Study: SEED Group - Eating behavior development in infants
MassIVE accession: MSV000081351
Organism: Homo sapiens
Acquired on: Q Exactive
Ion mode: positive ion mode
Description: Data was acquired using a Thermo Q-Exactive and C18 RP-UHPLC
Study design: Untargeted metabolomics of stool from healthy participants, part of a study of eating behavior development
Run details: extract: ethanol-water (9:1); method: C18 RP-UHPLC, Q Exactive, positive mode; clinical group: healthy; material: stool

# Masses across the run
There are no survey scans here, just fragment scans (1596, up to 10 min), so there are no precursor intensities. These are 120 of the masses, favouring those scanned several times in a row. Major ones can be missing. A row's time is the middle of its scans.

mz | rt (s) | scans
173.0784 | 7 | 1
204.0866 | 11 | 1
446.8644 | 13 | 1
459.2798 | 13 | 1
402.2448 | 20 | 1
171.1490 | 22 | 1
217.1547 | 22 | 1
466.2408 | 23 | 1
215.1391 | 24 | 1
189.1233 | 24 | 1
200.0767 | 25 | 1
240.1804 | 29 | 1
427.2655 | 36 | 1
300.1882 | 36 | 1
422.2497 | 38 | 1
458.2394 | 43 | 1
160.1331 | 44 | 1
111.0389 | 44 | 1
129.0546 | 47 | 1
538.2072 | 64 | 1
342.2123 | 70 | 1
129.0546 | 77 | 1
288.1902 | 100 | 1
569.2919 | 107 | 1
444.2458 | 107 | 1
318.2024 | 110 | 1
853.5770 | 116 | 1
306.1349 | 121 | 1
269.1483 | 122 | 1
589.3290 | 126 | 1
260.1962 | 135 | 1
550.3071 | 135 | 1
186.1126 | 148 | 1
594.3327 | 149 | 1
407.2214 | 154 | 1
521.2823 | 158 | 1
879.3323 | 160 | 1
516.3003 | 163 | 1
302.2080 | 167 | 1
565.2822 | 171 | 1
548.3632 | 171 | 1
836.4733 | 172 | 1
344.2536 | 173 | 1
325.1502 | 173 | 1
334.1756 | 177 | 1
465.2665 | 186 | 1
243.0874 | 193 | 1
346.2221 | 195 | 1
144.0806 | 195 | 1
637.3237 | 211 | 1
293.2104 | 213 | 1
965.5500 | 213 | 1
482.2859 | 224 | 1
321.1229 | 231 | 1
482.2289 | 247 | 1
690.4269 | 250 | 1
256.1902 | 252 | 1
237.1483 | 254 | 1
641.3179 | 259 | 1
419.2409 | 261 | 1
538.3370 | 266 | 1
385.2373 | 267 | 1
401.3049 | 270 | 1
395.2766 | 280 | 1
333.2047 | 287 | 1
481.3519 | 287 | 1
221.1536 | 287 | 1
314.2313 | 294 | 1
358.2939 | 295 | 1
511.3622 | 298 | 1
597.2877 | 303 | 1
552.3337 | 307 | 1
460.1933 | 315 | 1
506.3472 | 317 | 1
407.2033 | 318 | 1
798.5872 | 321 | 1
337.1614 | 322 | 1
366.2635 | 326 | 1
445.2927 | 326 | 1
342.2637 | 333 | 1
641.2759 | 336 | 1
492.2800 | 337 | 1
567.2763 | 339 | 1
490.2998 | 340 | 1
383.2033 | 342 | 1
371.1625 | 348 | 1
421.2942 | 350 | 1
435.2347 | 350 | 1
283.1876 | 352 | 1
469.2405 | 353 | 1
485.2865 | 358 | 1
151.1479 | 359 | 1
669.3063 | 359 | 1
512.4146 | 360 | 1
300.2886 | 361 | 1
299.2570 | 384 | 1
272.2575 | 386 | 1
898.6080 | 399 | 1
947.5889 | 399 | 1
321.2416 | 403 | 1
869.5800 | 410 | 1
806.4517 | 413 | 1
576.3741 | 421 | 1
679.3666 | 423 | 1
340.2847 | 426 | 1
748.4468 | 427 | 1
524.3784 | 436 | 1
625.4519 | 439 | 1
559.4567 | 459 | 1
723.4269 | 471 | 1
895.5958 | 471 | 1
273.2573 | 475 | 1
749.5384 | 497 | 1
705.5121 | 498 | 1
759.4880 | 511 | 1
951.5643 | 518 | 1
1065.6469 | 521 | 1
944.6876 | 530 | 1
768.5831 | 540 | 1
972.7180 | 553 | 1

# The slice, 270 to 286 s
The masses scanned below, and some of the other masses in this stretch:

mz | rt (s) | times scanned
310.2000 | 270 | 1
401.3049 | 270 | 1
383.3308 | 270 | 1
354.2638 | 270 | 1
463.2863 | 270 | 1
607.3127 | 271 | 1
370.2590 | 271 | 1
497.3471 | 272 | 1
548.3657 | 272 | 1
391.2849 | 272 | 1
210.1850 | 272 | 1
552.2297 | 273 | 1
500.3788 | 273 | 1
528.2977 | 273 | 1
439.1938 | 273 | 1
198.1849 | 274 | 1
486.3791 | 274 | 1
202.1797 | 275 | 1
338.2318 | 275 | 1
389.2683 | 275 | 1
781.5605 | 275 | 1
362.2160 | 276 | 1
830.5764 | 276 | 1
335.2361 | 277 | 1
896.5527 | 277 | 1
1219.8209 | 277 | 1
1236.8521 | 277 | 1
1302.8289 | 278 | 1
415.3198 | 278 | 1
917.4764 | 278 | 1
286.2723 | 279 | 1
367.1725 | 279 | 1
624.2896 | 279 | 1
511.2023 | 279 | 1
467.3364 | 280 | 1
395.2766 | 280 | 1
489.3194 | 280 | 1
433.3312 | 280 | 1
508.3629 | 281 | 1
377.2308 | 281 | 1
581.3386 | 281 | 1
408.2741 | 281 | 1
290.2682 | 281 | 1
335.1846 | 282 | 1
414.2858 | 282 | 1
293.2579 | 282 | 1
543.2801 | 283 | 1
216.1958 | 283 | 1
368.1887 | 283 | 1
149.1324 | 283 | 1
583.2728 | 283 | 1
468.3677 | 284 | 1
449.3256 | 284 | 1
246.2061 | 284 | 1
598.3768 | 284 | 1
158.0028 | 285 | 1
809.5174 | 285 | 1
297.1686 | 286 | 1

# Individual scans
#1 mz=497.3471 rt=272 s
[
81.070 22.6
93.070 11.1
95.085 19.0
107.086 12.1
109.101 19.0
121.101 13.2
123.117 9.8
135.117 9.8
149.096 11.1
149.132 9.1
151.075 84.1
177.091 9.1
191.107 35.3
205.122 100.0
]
Ion C28H49O7+, likely [M+H]+ of C28H48O7; structure open. (p = 0.76)

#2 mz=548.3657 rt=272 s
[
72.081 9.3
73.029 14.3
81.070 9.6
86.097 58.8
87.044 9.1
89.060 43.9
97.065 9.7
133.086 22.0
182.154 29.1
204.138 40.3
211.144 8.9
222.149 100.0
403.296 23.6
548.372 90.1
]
Small ions: 97.065 C6H9O+, 89.060 C4H9O2+, 86.097 C5H12N+, 81.070 C6H9+, 73.029 C3H5O2+. Often a marker: 89.060 (polyethylene glycol unit), 86.097 (leucine or isoleucine immonium); isomers are possible. No formula scored well. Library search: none.

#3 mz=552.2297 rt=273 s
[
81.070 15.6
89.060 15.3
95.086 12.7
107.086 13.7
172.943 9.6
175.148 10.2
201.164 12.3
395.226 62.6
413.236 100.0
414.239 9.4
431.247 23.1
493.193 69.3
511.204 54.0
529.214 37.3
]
Small ions: 107.086 C8H11+, 95.086 C7H11+, 89.060 C4H9O2+, 81.070 C6H9+. Often a marker: 89.060 (polyethylene glycol unit); isomers are possible. No formula scored well. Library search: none.

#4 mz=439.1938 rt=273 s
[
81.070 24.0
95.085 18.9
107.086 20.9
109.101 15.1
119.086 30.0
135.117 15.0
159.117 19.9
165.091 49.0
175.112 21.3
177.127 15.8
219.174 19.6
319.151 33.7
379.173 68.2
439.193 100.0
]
Losses from the precursor: C2H4O2 to 379.173. Small ions: 159.117 C12H15+, 119.086 C9H11+, 107.086 C8H11+, 95.085 C7H11+, 81.070 C6H9+. No formula scored well. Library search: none.

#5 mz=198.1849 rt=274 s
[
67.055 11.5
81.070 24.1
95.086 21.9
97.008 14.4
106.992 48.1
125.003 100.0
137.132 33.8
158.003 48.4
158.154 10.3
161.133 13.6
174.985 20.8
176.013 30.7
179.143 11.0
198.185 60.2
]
Best ion formula, uncertain: C12H24NO+. Some main peaks are unassigned, so the spectrum may be mixed.

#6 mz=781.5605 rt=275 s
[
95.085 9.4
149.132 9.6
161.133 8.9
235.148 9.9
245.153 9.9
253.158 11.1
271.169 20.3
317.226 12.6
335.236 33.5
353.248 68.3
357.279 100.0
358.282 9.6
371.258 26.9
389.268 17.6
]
Best ion formula, uncertain: C48H77O8+. (p = 0.78) Likely class: Steroids and steroid derivatives.

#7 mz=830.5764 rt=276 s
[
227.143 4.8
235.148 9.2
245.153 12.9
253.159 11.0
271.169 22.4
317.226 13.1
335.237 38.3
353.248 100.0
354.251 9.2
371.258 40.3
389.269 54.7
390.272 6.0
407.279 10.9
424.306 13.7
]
Tentatively CC(CCC(=O)O)C1CCC2C3C(=O)C(O)C4CC(O)CCC4(C)C3CCC12C or a related isomer (C24H38O5, [2M+NH4]+). This ion alone may not settle the call. (p = 0.67)

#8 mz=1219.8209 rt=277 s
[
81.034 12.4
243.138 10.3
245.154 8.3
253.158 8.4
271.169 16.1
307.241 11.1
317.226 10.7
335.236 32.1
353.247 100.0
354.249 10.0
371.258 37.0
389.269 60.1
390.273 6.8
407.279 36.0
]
Small ions: 81.034 C5H5O+. No formula scored well. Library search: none.

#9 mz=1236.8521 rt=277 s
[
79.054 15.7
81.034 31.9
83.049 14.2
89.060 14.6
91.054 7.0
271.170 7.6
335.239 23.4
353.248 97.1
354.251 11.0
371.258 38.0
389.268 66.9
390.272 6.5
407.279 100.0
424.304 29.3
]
Small ions: 91.054 C7H7+, 89.060 C4H9O2+, 83.049 C5H7O+, 81.034 C5H5O+, 79.054 C6H7+. No formula scored well. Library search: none.

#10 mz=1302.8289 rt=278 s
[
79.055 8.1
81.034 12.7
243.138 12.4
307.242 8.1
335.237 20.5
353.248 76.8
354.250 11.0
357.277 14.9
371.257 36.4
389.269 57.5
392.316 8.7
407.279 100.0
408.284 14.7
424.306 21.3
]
Small ions: 81.034 C5H5O+, 79.055 C6H7+. No formula scored well. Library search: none.

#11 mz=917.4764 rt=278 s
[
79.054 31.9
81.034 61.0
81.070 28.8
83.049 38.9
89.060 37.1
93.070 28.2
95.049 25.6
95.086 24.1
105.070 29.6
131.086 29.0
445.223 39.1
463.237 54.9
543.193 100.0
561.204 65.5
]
Small ions: 105.070 C8H9+, 89.060 C4H9O2+, 83.049 C5H7O+, 81.034 C5H5O+, 79.054 C6H7+. Often a marker: 89.060 (polyethylene glycol unit); isomers are possible. No formula scored well. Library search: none.

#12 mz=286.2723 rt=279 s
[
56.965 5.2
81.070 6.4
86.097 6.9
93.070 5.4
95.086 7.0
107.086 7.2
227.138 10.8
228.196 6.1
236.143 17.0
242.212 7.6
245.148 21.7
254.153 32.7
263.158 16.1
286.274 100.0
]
Small ions: 86.097 C5H12N+, 81.070 C6H9+. Often a marker: 86.097 (leucine or isoleucine immonium); isomers are possible. No formula scored well. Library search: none.

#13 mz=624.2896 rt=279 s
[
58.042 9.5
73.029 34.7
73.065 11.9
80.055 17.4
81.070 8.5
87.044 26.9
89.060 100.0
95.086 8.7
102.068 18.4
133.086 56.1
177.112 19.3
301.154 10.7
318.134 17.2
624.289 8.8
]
Small ions: 95.086 C7H11+, 89.060 C4H9O2+, 87.044 C4H7O2+, 73.065 C4H9O+, 73.029 C3H5O2+. Often a marker: 89.060 (polyethylene glycol unit); isomers are possible. No formula scored well. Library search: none.

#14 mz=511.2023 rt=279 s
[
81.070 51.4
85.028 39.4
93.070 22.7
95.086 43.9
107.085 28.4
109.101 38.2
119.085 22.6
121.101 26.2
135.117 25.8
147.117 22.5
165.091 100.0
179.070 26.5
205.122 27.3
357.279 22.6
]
Small ions: 109.101 C8H13+, 107.085 C8H11+, 95.086 C7H11+, 85.028 C4H5O2+, 81.070 C6H9+. No formula scored well. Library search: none.

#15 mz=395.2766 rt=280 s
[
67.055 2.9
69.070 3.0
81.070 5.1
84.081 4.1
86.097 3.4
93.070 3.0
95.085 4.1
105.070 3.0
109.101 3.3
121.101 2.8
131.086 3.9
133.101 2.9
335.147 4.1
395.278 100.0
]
Small ions: 131.086 C10H11+, 95.085 C7H11+, 86.097 C5H12N+, 84.081 C5H10N+, 81.070 C6H9+. Often a marker: 86.097 (leucine or isoleucine immonium), 84.081 (lysine or pipecolate immonium); isomers are possible. No formula scored well. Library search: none.

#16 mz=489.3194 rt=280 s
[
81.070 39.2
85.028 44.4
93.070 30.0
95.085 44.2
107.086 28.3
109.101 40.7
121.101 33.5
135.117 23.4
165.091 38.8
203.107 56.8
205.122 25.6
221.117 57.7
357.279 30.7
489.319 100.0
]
Losses from the precursor: C5H8O4 to 357.279. Small ions: 109.101 C8H13+, 95.085 C7H11+, 93.070 C7H9+, 85.028 C4H5O2+, 81.070 C6H9+. No formula scored well. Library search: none.

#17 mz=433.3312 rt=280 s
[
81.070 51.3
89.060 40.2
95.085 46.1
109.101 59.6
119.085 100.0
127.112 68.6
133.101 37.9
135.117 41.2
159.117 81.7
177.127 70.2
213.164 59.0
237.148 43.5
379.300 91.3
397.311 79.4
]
Losses from the precursor: 2 H2O to 397.311, 3 H2O to 379.300. Small ions: 159.117 C12H15+, 119.085 C9H11+, 109.101 C8H13+, 95.085 C7H11+, 81.070 C6H9+. No formula scored well. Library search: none.

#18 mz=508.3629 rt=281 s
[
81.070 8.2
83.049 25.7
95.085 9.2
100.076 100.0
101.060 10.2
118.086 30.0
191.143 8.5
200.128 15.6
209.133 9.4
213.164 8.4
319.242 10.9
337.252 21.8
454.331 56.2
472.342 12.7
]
Losses from the precursor: 2 H2O to 472.342, 3 H2O to 454.331. [M+H]+ of C29H49NO6; probably Val-CA, CC(C)C(NC(=O)CCC(C)C1CCC2C3C(O)CC4CC(O)CCC4(C)C3CC(O)C12C)C(=O)O or a near isomer. (p = 0.71) Likely class: Steroids and steroid derivatives.

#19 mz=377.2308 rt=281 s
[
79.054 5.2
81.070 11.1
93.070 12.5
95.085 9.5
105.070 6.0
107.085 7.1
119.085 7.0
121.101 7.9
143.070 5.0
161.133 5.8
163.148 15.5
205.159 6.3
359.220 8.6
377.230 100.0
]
Losses from the precursor: H2O to 359.220. Small ions: 163.148 C12H19+, 107.085 C8H11+, 95.085 C7H11+, 93.070 C7H9+, 81.070 C6H9+. No formula scored well. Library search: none.

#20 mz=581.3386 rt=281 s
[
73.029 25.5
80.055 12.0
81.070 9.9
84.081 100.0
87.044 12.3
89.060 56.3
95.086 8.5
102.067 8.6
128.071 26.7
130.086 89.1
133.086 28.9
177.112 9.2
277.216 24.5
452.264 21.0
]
Small ions: 130.086 C6H12NO2+, 89.060 C4H9O2+, 87.044 C4H7O2+, 84.081 C5H10N+, 73.029 C3H5O2+. Often a marker: 89.060 (polyethylene glycol unit), 84.081 (lysine or pipecolate immonium); isomers are possible. No formula scored well. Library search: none.

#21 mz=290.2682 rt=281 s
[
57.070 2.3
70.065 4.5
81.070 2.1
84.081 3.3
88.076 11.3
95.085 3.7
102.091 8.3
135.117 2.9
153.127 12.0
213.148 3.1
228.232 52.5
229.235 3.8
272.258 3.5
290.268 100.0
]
[M+H]+ of C16H35NO3; probably 2-[decyl-[2-(2-hydroxyethoxy)ethyl]amino]ethanol, CCCCCCCCCCN(CCO)CCOCCO or a near isomer. (p = 0.73) Likely class: Organonitrogen compounds.

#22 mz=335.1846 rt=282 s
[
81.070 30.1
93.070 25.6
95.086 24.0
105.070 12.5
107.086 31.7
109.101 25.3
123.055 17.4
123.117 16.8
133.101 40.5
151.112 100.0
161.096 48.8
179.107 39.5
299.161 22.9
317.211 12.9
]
Small ions: 151.112 C10H15O+, 109.101 C8H13+, 107.086 C8H11+, 93.070 C7H9+, 81.070 C6H9+. No formula scored well. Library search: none.

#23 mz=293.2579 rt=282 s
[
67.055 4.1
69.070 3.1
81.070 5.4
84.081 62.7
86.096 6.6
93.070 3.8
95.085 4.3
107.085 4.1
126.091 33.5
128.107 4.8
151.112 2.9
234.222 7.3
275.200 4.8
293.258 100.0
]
Best ion formula, uncertain: C18H33N2O+. (p = 0.55).
Candidates for C18H32N2O [M+H]+, with the chance of each:
  CC(=O)N1CCCC2C(CC3CCCCN3)CC(C)CC21, p=10%
  none of these, p=90%

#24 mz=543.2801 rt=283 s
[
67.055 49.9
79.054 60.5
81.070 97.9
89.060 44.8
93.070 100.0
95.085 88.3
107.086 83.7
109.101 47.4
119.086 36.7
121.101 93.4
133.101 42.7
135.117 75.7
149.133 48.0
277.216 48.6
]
Small ions: 135.117 C10H15+, 107.086 C8H11+, 95.085 C7H11+, 93.070 C7H9+, 81.070 C6H9+. Tentative formulas, best first: C27H43O11+, score 0.75. If right, neutral C27H42O11, [M+H]+. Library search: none.

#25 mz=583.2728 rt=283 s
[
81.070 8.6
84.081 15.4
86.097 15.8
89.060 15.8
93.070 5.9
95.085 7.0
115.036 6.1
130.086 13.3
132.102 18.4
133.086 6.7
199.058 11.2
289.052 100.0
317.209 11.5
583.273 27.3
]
Small ions: 130.086 C6H12NO2+, 89.060 C4H9O2+, 86.097 C5H12N+, 84.081 C5H10N+, 81.070 C6H9+. Often a marker: 89.060 (polyethylene glycol unit), 86.097 (leucine or isoleucine immonium), 84.081 (lysine or pipecolate immonium); isomers are possible. No formula scored well. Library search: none.

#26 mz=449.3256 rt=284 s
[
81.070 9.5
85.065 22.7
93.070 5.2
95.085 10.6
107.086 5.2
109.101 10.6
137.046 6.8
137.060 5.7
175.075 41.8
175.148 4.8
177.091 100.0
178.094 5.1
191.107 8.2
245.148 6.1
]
Best ion formula, uncertain: C27H45O5+. (p = 0.80)

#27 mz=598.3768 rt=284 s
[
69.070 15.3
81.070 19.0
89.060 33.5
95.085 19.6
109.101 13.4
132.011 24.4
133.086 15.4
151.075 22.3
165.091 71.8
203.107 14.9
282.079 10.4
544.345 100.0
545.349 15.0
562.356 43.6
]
Losses from the precursor: 2 H2O to 562.356, 3 H2O to 544.345. Small ions: 109.101 C8H13+, 95.085 C7H11+, 89.060 C4H9O2+, 81.070 C6H9+, 69.070 C5H9+. Often a marker: 89.060 (polyethylene glycol unit); isomers are possible. Tentative formulas, best first: C32H56NO7S+, score 0.11. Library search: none.

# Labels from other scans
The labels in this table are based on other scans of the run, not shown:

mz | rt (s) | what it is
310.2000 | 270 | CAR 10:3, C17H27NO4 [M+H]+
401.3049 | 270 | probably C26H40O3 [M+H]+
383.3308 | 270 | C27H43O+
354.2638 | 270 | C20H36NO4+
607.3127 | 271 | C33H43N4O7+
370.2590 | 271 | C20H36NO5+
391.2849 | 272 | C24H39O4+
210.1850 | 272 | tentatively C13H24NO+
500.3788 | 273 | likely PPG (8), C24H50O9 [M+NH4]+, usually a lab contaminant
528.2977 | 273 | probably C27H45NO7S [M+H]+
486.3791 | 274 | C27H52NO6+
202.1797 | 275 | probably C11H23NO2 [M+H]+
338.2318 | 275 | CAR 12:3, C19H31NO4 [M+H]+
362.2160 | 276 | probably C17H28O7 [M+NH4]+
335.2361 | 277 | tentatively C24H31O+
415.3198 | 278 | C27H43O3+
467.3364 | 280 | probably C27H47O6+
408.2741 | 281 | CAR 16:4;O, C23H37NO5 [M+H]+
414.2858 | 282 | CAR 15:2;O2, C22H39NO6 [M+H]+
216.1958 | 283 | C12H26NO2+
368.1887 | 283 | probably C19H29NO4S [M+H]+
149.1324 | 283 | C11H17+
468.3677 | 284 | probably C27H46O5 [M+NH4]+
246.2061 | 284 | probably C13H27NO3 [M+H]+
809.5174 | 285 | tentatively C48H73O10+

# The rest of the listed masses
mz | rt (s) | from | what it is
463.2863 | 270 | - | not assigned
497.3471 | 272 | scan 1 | probably C28H48O7 [M+H]+
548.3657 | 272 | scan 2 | not assigned
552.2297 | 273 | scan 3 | not assigned
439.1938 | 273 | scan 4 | not assigned
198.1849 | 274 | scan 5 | tentatively C12H24NO+ (the spectrum may be mixed)
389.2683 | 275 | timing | probably [M+H-H2O]+ of the molecule that gives 830.5764 (C24H38O5)
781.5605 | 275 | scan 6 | tentatively C48H77O8+
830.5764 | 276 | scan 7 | tentatively CC(CCC(=O)O)C1CCC2C3C(=O)C(O)C4CC(O)CCC4(C)C3CCC12C or an isomer, C24H38O5 [2M+NH4]+
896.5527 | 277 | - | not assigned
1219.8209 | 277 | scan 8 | not assigned
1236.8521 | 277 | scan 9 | not assigned
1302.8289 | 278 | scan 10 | not assigned
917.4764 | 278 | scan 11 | not assigned
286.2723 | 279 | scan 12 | not assigned
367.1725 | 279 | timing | probably [M+Na]+ of the molecule that gives 362.2160 (C17H28O7)
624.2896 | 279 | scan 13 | not assigned
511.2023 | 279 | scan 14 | not assigned
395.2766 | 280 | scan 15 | not assigned
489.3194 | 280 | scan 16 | not assigned
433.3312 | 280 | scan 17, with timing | probably [M+H-H2O]+ of the molecule that gives 468.3677 (C27H46O5)
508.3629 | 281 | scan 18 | likely Val-CA or an isomer, C29H49NO6 [M+H]+
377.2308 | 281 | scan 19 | not assigned
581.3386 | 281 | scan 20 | not assigned
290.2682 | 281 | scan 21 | likely 2-[decyl-[2-(2-hydroxyethoxy)ethyl]amino]ethanol or an isomer, C16H35NO3 [M+H]+, usually a lab contaminant
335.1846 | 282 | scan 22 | not assigned
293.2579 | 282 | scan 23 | tentatively C18H33N2O+
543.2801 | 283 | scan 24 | not assigned
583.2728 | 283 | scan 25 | not assigned
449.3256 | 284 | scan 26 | tentatively C27H45O5+
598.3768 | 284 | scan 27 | not assigned
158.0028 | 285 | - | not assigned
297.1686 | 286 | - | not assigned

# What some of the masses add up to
- At 276 s, 2 masses probably come from one molecule, C17H28O7: 362.2160 [M+NH4]+ and 367.1725 [M+Na]+.
- At 276 s, 2 masses probably come from one molecule, tentatively CC(CCC(=O)O)C1CCC2C3C(=O)C(O)C4CC(O)CCC4(C)C3CCC12C or an isomer (C24H38O5): 830.5764 [2M+NH4]+ and 389.2683 [M+H-H2O]+.
- At 284 s, 2 masses probably come from one molecule, C27H46O5: 468.3677 [M+NH4]+ and 433.3312 [M+H-H2O]+.